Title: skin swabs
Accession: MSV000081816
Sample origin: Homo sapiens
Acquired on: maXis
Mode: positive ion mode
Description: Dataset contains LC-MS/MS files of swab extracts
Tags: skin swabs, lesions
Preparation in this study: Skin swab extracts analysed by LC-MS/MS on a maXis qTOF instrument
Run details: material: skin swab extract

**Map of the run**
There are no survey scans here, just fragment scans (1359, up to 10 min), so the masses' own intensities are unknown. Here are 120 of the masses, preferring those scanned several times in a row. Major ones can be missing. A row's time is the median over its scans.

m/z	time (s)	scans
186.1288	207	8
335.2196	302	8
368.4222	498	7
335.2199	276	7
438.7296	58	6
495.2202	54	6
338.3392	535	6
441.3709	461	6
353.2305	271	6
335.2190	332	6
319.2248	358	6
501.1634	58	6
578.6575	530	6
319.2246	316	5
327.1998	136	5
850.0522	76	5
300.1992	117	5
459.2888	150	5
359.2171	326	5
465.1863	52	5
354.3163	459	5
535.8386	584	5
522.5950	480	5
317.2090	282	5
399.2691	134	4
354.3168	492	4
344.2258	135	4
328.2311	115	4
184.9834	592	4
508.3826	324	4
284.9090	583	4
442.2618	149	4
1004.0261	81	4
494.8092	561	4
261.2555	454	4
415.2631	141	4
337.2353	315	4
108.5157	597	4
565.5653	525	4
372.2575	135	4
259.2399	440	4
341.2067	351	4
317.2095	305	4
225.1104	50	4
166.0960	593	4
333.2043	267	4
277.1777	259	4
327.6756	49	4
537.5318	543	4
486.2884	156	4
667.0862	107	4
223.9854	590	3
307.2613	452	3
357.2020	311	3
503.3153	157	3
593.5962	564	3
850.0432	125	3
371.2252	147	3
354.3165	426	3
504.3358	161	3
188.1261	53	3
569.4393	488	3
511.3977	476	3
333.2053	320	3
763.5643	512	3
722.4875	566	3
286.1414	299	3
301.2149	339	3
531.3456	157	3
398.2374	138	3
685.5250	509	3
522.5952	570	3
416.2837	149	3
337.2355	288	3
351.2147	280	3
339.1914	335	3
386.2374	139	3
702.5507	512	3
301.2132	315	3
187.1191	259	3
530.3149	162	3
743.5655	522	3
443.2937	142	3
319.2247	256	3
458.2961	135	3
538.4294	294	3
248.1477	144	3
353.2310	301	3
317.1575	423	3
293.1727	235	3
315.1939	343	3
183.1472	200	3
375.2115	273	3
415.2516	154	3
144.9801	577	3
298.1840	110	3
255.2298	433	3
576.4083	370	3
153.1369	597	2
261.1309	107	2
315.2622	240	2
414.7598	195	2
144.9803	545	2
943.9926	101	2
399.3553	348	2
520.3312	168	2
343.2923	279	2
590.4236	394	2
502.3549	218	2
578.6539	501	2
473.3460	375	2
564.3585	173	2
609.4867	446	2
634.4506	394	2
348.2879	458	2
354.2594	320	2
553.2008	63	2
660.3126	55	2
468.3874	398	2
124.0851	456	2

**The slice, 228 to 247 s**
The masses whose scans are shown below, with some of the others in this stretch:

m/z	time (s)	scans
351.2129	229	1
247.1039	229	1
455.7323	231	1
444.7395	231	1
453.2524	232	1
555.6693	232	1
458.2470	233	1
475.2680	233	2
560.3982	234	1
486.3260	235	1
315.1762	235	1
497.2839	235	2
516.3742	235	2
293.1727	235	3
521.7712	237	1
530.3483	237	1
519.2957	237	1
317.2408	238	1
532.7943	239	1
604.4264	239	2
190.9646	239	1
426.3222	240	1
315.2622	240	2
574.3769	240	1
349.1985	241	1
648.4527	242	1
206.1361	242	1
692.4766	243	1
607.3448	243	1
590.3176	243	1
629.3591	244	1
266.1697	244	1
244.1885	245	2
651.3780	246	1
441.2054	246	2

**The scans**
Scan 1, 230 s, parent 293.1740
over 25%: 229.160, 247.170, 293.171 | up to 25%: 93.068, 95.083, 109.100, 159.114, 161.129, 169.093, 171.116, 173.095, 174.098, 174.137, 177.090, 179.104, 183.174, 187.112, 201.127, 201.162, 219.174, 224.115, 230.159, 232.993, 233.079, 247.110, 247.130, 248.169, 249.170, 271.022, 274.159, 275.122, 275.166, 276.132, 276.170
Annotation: Likely formula C17H24O4 ([M+H]+, ion C17H25O4+).

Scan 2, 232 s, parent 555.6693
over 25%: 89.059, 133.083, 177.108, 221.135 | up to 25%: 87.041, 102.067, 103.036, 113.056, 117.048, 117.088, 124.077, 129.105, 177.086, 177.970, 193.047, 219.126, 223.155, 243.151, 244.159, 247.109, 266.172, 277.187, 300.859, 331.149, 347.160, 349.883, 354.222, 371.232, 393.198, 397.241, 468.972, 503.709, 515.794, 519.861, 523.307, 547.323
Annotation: Low-mass fragments fit 124.077 C7H10NO+, 89.059 C4H9O2+. Often a marker: 89.059 (polyethylene glycol unit); isomers are possible.

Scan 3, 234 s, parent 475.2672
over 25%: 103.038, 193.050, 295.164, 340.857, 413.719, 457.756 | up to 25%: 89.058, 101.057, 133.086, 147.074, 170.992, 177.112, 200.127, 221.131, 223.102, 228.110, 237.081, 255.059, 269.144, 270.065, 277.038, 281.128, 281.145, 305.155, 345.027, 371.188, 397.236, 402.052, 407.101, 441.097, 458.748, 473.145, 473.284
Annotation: Low-mass fragments fit 103.038 C4H7O3+, 89.058 C4H9O2+. Often a marker: 89.058 (polyethylene glycol unit); isomers are possible.

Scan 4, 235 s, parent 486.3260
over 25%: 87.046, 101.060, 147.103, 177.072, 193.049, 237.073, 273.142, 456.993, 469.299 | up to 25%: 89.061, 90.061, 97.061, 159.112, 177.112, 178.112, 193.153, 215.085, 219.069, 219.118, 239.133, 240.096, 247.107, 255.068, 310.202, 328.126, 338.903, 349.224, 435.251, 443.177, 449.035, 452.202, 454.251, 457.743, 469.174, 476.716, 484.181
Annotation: Ion formula probably C22H48NO10+. The call may need more than this one scan. Much of the strong signal is not assigned to this ion.

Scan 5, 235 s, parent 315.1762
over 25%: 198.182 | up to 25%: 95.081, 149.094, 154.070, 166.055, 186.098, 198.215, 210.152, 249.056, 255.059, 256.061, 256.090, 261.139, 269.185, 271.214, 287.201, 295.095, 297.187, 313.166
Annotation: Ion formula probably C14H28NaO6+. Another ion of the same compound would help confirm this.

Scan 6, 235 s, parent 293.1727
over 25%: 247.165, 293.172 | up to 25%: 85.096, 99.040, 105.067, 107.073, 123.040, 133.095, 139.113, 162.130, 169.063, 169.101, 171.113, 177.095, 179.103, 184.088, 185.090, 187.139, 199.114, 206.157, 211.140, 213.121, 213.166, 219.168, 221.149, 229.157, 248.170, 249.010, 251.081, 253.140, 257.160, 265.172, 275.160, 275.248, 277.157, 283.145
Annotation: Ion formula probably C17H25O4+. This scan alone may not settle the call. Much of the strong signal is not assigned to this ion.

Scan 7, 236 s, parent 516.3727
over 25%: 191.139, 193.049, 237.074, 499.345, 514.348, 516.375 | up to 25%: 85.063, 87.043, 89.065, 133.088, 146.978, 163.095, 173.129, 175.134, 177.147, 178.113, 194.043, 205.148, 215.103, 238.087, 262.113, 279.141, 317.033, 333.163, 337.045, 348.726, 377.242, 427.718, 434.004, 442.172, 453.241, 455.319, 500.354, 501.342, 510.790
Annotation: Mass differences fit NH3 to 499.345. Low-mass fragments fit 87.043 C4H7O2+.

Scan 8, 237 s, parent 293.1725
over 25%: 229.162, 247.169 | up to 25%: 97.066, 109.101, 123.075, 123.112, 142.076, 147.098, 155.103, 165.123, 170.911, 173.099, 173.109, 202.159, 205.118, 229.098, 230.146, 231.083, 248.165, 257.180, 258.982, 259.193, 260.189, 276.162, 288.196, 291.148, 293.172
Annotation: Ion formula probably C17H25O4+. This scan alone may not settle the call.

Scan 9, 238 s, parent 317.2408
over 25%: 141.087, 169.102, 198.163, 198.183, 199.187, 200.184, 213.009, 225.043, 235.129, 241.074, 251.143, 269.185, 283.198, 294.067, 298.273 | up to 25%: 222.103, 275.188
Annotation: Ion formula probably C16H33N2O4+. This scan alone may not settle the call.

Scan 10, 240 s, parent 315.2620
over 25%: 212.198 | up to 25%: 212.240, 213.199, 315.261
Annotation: The ion is C17H35N2O3+. This scan alone may not settle the call. Much of the strong signal is not assigned to this ion.

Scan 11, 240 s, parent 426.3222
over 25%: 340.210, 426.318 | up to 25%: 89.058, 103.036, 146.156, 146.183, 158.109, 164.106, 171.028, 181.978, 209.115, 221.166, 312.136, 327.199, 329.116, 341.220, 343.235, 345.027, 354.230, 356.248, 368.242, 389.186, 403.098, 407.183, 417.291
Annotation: Tentative formulas, best first: C24H44NO5+, score 0.32. Low-mass fragments fit 89.058 C4H9O2+.

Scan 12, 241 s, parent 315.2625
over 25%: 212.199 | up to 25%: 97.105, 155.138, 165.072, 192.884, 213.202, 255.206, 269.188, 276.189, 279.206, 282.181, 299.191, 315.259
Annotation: The ion is C17H35N2O3+. This scan alone may not settle the call.
Candidates for C17H34N2O3 [M+H]+, with the chance of each: 2-[3-(decanoylamino)propyl-dimethylazaniumyl]acetate, CCCCCCCCCC(=O)NCCC[N+](C)(C)CC(=O)[O-], p=48%; not listed, p=52%

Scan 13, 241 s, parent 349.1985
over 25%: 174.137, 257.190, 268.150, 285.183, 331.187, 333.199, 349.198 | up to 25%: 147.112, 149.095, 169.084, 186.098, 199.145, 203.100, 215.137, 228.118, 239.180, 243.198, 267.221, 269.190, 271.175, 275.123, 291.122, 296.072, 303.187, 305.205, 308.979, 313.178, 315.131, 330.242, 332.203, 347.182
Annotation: Ion formula probably C20H29O5+.

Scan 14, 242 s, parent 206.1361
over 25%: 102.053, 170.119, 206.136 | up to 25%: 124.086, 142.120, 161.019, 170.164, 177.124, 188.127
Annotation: [M+H]+ of C9H19NO4, probably Dexpanthenol, CC(C)(CO)C(O)C(=O)NCCCO. This scan alone may not settle the call.
Candidates for C9H19NO4 [M+H]+, with the chance of each: Dexpanthenol, CC(C)(CO)C(O)C(=O)NCCCO, p=81%; not listed, p=19%

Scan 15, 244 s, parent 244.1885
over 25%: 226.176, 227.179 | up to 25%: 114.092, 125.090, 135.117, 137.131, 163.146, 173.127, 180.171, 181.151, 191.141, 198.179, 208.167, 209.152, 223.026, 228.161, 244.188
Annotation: The ion is C13H26NO3+. This scan alone may not settle the call.

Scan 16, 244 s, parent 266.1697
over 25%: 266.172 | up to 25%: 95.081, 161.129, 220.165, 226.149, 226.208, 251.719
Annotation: The ion is C13H25NNaO3+. Another ion of the same compound would help confirm this.

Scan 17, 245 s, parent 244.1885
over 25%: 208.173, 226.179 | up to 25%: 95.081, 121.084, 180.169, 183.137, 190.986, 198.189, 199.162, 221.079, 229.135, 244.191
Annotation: Ion formula probably C13H26NO3+.

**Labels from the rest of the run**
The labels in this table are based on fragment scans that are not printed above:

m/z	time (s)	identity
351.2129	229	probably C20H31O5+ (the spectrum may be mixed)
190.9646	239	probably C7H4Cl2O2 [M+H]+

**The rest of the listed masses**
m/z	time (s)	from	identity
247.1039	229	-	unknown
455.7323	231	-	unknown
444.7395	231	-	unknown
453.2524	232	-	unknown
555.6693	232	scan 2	unknown
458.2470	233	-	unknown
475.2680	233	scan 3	unknown
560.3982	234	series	probably an ethoxylated polymer, one of a series with steps of C2H4O
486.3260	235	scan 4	tentatively C22H48NO10+ (the spectrum may be mixed)
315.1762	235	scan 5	tentatively C14H28NaO6+
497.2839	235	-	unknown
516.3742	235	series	probably an ethoxylated polymer, one of a series with steps of C2H4O
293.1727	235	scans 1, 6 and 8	probably C17H24O4 [M+H]+
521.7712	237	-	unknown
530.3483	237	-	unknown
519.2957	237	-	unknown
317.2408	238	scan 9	tentatively C16H33N2O4+
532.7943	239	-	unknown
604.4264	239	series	probably an ethoxylated polymer, one of a series with steps of C2H4O
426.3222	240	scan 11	unknown
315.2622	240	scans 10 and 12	probably C17H35N2O3+ (the spectrum may be mixed)
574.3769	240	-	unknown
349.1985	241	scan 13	tentatively C20H29O5+
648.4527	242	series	probably an ethoxylated polymer, one of a series with steps of C2H4O
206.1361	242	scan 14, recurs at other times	likely Dexpanthenol, C9H19NO4 [M+H]+ (perhaps background, or a peak's tail)
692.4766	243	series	probably an ethoxylated polymer, one of a series with steps of C2H4O
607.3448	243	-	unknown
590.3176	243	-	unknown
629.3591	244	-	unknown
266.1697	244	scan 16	probably C13H25NNaO3+
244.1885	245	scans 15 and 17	probably C13H26NO3+
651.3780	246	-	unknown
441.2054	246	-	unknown